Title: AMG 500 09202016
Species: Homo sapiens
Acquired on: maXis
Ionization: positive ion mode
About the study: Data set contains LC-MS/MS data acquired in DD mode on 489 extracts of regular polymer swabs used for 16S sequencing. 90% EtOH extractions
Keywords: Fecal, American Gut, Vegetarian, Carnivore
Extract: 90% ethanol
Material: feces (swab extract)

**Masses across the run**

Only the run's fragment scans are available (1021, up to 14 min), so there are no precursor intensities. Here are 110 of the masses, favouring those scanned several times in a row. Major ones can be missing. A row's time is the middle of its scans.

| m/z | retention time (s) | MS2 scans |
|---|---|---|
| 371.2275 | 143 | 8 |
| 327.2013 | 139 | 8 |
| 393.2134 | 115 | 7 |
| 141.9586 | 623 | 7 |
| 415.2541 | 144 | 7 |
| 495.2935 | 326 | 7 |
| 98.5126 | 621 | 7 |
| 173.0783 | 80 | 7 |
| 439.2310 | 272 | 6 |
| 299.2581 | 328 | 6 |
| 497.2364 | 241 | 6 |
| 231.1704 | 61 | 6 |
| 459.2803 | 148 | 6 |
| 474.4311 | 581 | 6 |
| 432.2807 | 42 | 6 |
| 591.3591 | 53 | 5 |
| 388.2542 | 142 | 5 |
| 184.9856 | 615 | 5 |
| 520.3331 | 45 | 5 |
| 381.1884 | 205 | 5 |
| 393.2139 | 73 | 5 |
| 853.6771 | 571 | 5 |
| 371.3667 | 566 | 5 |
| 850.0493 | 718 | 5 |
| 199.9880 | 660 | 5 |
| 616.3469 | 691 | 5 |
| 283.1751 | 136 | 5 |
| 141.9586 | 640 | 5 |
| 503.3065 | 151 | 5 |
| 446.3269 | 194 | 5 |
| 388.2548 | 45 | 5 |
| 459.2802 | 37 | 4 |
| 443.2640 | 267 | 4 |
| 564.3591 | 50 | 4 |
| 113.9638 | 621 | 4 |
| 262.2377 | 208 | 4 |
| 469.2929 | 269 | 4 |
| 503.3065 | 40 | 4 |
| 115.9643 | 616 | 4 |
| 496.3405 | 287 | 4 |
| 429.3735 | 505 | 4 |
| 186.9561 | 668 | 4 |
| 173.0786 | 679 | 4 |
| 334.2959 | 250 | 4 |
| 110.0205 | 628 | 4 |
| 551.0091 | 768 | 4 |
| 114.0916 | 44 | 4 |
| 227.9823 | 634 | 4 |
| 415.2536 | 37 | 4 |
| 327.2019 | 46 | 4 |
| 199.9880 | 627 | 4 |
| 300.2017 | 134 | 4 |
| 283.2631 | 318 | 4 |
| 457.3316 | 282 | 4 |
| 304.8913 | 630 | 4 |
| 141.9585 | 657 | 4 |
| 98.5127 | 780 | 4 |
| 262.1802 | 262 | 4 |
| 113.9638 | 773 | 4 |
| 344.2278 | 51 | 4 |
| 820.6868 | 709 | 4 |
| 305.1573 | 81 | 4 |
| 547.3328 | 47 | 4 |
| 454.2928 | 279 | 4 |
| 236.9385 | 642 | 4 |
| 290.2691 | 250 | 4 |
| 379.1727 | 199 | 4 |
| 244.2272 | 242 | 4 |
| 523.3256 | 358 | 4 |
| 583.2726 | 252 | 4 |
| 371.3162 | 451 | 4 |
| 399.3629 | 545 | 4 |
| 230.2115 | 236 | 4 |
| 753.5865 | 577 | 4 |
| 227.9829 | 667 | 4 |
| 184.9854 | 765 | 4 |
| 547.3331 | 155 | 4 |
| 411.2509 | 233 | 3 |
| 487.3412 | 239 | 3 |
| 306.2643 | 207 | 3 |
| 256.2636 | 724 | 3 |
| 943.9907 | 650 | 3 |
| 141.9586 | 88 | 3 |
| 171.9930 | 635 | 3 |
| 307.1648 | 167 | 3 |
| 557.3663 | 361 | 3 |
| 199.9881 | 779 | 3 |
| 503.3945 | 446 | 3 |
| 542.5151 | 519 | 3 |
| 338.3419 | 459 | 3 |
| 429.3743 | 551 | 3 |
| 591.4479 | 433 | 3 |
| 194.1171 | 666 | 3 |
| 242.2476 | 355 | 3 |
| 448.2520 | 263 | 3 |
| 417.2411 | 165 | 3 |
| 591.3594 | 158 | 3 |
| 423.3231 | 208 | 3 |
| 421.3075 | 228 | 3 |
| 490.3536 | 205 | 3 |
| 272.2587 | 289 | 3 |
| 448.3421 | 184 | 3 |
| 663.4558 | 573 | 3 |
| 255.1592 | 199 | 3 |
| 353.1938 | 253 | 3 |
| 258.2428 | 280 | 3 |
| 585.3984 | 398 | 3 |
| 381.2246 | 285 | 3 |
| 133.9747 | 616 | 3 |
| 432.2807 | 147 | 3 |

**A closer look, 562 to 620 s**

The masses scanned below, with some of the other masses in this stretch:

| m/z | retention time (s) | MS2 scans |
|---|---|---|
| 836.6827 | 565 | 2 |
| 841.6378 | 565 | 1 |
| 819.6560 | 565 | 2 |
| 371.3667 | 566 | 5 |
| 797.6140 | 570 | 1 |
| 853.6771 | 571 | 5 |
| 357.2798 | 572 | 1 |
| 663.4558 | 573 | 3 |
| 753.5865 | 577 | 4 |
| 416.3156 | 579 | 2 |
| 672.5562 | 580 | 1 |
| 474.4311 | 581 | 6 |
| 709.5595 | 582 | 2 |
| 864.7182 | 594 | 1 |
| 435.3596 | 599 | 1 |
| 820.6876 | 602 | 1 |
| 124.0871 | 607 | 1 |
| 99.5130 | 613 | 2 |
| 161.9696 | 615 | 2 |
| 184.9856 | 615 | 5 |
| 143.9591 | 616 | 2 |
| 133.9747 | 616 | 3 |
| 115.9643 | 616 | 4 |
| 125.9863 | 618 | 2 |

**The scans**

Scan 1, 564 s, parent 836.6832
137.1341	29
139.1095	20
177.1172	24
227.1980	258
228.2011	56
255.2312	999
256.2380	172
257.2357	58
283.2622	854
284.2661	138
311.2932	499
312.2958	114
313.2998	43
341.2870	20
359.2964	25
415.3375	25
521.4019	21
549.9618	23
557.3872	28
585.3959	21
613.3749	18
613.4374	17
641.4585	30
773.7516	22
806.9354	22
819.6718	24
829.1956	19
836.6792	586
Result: [M+NH4]+ of C46H90O11; a weak lead is CCCCCCCCCCCCCCCCCC(=O)OCCOCCOCCOCCOCCOCCOCCOCCOC(=O)CCCCCCCCCCC or something close to it.

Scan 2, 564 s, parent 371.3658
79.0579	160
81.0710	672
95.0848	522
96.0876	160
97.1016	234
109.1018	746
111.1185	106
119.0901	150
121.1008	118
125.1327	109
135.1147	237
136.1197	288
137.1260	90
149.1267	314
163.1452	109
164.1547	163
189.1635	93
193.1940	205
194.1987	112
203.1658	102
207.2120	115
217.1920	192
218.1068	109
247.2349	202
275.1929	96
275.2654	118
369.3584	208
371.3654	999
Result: Best ion formula, uncertain: C27H47+. A better scan would help confirm this.

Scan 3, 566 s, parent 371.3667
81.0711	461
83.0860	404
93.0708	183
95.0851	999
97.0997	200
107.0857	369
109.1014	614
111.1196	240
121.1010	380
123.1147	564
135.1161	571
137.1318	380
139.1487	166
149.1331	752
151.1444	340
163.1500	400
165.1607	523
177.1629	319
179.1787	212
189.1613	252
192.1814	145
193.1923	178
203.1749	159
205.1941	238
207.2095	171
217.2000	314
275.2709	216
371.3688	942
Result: Composition C27H47+; not identified further. A better scan would help confirm this.
Peaks: m/z 371.3688 precursor | m/z 179.1787 C13H23+ loss of C14H24 | m/z 177.1629 C13H21+ loss of C14H26 | m/z 149.1331 C11H17+ | m/z 139.1487 C10H19+ | m/z 137.1318 C10H17+ | m/z 135.1161 C10H15+ | m/z 121.1010 C9H13+ | m/z 109.1014 C8H13+ | m/z 107.0857 C8H11+ | m/z 95.0851 C7H11+ | m/z 93.0708 C7H9+ | m/z 83.0860 C6H11+

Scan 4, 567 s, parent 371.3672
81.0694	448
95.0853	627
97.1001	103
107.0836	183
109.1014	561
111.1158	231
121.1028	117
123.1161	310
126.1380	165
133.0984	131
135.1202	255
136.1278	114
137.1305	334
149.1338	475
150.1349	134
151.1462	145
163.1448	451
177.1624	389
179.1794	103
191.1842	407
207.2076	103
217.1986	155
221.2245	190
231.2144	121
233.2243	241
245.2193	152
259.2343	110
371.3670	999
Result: Composition C27H47+; not identified further.

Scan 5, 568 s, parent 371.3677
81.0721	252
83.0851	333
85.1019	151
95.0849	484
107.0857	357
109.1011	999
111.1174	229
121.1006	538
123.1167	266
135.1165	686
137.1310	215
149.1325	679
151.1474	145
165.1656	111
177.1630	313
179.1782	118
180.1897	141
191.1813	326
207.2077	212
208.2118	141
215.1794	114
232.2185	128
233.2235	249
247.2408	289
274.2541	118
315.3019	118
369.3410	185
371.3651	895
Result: Candidate ion formulas, none certain: C27H47+ 0.60. Assuming C27H47+: fragments: 215.1794 C16H23+, 177.1630 C13H21+, 151.1474 C11H19+, 149.1325 C11H17+, 135.1165 C10H15+, 123.1167 C9H15+, 121.1006 C9H13+, 111.1174 C8H15+, 109.1011 C8H13+, 107.0857 C8H11+, 95.0849 C7H11+, 85.1019 C6H13+, 83.0851 C6H11+.

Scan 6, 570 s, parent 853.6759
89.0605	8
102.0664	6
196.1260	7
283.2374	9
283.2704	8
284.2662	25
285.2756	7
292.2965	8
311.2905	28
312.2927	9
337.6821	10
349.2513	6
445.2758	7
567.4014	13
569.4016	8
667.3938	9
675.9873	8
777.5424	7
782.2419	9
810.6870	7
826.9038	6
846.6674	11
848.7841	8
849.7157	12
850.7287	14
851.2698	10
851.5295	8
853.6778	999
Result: Best ion formula, uncertain: C48H94NaO10+. Another ion of the same compound would help confirm this.

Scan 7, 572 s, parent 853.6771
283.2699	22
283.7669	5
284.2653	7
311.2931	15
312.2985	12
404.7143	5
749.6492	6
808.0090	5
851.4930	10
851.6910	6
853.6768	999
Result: Best ion formula, uncertain: C48H94NaO10+. Another ion of the same compound would help confirm this.

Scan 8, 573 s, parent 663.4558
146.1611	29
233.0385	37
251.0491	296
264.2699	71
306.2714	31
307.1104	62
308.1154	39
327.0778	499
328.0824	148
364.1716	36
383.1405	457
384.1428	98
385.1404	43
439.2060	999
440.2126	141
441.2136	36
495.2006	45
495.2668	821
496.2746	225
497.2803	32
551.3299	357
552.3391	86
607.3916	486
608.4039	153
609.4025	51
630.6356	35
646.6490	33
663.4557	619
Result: [M+H]+ of C42H63O4P, probably Tris(2,4-di-tert-butylphenyl)phosphate, CC(C)(C)c1ccc(OP(=O)(Oc2ccc(C(C)(C)C)cc2C(C)(C)C)Oc2ccc(C(C)(C)C)cc2C(C)(C)C)c(C(C)(C)C)c1. Likely class: Organic phosphoric acids and derivatives.
Peaks: m/z 663.4557 precursor | m/z 607.3916 C38H56O4P+ loss of C4H8 | m/z 551.3299 C34H48O4P+ loss of C8H16 | m/z 496.2746 C30H41O4P+• | m/z 495.2668 C30H40O4P+ loss of C12H24 | m/z 440.2126 C26H33O4P+• | m/z 383.1405 C22H24O4P+ | m/z 327.0778 C18H16O4P+ | m/z 307.1104 C16H20O4P+
Chance of each structure for C42H63O4P [M+H]+: Tris(2,4-di-tert-butylphenyl)phosphate, CC(C)(C)c1ccc(OP(=O)(Oc2ccc(C(C)(C)C)cc2C(C)(C)C)Oc2ccc(C(C)(C)C)cc2C(C)(C)C)c(C(C)(C)C)c1 0.79 | none of these 0.21

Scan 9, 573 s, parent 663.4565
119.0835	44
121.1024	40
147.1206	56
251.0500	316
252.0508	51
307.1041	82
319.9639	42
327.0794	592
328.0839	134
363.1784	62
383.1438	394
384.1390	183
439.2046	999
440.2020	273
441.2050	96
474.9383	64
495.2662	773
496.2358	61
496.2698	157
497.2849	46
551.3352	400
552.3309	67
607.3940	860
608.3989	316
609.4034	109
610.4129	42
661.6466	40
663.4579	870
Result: [M+H]+ of C42H63O4P, probably Tris(2,4-di-tert-butylphenyl)phosphate, CC(C)(C)c1ccc(OP(=O)(Oc2ccc(C(C)(C)C)cc2C(C)(C)C)Oc2ccc(C(C)(C)C)cc2C(C)(C)C)c(C(C)(C)C)c1. Likely class: Organic phosphoric acids and derivatives.
Peaks: m/z 663.4579 precursor | m/z 495.2662 C30H40O4P+ loss of C12H24 | m/z 439.2046 C26H32O4P+ | m/z 327.0794 C18H16O4P+
Chance of each structure for C42H63O4P [M+H]+: Tris(2,4-di-tert-butylphenyl)phosphate, CC(C)(C)c1ccc(OP(=O)(Oc2ccc(C(C)(C)C)cc2C(C)(C)C)Oc2ccc(C(C)(C)C)cc2C(C)(C)C)c(C(C)(C)C)c1 0.81 | none of these 0.19

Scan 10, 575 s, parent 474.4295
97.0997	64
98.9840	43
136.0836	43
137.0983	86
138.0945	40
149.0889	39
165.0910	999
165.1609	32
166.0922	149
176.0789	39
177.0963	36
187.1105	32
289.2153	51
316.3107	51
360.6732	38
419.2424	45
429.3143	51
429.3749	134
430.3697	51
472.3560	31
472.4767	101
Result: Candidate ion formulas, none certain: C31H56NO2+ 0.08.

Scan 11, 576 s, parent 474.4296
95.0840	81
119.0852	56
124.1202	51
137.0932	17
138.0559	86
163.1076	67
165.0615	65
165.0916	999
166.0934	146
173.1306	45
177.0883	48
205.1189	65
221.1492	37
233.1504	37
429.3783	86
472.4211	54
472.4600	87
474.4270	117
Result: Low-mass fragments fit 165.0916 C10H13O2+, 163.1076 C6H15N2O3+, 119.0852 C9H11+.

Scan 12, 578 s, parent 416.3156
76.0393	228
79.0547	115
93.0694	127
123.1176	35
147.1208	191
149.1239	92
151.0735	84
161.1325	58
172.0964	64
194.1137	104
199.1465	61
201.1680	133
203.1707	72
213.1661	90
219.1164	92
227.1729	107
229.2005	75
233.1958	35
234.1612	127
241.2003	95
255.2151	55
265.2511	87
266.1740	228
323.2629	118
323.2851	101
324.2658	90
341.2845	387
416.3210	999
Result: Neutral losses: C2H5NO2 to 341.2845. Low-mass fragments fit 161.1325 C12H17+, 79.0547 C6H7+, 76.0393 C2H6NO2+.

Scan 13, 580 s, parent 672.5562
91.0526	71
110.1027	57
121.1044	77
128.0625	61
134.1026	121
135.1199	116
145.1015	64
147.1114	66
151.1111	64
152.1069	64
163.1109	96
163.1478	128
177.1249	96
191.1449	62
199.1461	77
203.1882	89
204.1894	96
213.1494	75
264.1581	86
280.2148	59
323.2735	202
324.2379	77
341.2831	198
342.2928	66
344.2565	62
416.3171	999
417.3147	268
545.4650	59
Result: Best ion formula, uncertain: C42H74NO5+.
Peaks: m/z 416.3171 C26H42NO3+ | m/z 341.2831 C24H37O+ | m/z 323.2735 C24H35+ | m/z 213.1494 C12H21O3+ | m/z 163.1478 C12H19+ | m/z 163.1109 C11H15O+ | m/z 152.1069 C9H14NO+ | m/z 151.1111 C10H15O+ | m/z 145.1015 C11H13+

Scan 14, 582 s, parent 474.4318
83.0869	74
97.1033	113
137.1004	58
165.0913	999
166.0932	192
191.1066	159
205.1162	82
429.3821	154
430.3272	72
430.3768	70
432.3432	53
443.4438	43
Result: Low-mass fragments fit 165.0913 C10H13O2+. Candidate ion formulas, none certain: C31H56NO2+ 0.17.

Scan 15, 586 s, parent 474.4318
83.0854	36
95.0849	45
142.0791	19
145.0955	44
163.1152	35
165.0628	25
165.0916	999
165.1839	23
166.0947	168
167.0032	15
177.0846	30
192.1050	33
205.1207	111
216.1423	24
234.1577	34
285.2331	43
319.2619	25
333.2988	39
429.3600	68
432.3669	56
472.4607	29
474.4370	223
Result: Low-mass fragments fit 165.0916 C10H13O2+. Candidate ion formulas, none certain: C31H56NO2+ 0.22.

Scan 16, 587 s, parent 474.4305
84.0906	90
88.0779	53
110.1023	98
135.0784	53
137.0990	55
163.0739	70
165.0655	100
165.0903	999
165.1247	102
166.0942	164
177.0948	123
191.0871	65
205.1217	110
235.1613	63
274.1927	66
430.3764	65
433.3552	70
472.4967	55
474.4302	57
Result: Best ion formula, uncertain: C31H56NO2+.
Peaks: m/z 474.4302 precursor | m/z 205.1217 C13H17O2+ | m/z 165.0903 C10H13O2+

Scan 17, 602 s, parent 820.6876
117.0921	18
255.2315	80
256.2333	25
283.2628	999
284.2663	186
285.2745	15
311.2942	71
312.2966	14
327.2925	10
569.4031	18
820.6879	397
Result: Best ion formula, uncertain: C46H94NO10+.
Peaks: m/z 820.6879 precursor | m/z 311.2942 C20H39O2+ | m/z 283.2628 C18H35O2+ | m/z 255.2315 C16H31O2+
Chance of each structure for C46H90O10 [M+NH4]+: CCCCCCCCCCCCCCCC(=O)OCCOCCOCCOCCOCCOCCOCCOC(=O)CCCCCCCCCCCCCCC 0.33 | none of these 0.67

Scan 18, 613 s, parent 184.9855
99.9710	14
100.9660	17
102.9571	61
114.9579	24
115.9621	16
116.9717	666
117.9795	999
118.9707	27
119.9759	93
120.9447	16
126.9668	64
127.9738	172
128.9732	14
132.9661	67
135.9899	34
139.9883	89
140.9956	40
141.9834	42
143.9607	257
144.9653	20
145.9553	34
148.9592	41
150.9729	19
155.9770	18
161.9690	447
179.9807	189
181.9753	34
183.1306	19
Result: Likely inorganic or metal-containing ion.

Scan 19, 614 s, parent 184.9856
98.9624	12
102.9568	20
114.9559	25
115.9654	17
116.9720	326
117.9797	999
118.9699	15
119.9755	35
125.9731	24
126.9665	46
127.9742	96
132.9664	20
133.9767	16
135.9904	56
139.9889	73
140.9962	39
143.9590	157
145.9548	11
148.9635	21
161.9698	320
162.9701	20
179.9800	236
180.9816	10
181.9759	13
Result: Likely inorganic or metal-containing ion.

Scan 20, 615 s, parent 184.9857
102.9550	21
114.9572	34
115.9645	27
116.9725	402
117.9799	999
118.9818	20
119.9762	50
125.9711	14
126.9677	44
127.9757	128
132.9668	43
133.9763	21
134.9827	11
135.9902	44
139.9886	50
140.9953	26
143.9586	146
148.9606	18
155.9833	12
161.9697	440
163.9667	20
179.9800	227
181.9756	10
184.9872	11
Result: Likely inorganic or metal-containing ion.

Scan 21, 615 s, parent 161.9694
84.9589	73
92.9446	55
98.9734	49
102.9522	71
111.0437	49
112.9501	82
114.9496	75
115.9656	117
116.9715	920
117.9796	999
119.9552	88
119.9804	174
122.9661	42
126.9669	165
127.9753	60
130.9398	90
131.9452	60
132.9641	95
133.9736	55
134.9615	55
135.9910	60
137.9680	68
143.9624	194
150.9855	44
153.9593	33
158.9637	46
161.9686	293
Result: Likely inorganic or metal-containing ion.

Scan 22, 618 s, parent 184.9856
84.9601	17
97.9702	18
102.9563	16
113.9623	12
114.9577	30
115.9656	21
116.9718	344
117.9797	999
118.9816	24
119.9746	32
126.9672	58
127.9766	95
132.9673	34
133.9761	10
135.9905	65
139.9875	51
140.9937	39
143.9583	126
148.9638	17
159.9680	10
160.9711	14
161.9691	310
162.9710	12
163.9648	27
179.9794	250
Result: Likely inorganic or metal-containing ion.

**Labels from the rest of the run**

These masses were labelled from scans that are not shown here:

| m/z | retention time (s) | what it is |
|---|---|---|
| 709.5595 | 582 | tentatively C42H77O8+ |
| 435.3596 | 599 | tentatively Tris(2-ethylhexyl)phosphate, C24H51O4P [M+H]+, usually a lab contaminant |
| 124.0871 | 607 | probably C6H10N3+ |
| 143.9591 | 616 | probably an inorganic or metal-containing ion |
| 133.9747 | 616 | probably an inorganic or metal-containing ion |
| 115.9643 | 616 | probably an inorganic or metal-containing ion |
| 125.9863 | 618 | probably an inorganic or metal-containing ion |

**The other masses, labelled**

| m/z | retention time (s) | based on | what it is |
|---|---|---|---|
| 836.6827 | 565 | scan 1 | tentatively CCCCCCCCCCCCCCCCCC(=O)OCCOCCOCCOCCOCCOCCOCCOCCOC(=O)CCCCCCCCCCC or an isomer, C46H90O11 [M+NH4]+, usually a lab contaminant |
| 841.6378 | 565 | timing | probably [M+Na]+ of the molecule that gives 836.6827 (C46H90O11), usually a lab contaminant |
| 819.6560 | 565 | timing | probably [M+H]+ of the molecule that gives 836.6827 (C46H90O11), usually a lab contaminant |
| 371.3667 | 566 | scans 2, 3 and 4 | tentatively C27H47+ |
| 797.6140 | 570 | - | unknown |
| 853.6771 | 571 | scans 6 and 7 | tentatively C48H94NaO10+ |
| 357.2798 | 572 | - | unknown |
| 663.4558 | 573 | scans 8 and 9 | likely Tris(2,4-di-tert-butylphenyl)phosphate, C42H63O4P [M+H]+, usually a lab contaminant |
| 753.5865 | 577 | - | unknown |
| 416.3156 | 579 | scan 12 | unknown |
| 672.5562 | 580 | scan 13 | tentatively C42H74NO5+ |
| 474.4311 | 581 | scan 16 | tentatively C31H56NO2+ |
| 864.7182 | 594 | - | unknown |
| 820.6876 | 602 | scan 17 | tentatively C46H94NO10+ |
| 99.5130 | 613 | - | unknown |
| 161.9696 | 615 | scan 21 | probably an inorganic or metal-containing ion |
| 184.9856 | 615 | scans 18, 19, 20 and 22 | probably an inorganic or metal-containing ion |

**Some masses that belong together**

- At 565 s, 3 masses probably come from one molecule, tentatively CCCCCCCCCCCCCCCCCC(=O)OCCOCCOCCOCCOCCOCCOCCOCCOC(=O)CCCCCCCCCCC or an isomer (C46H90O11), usually a lab contaminant: 836.6827 [M+NH4]+, 819.6560 [M+H]+ and 841.6378 [M+Na]+.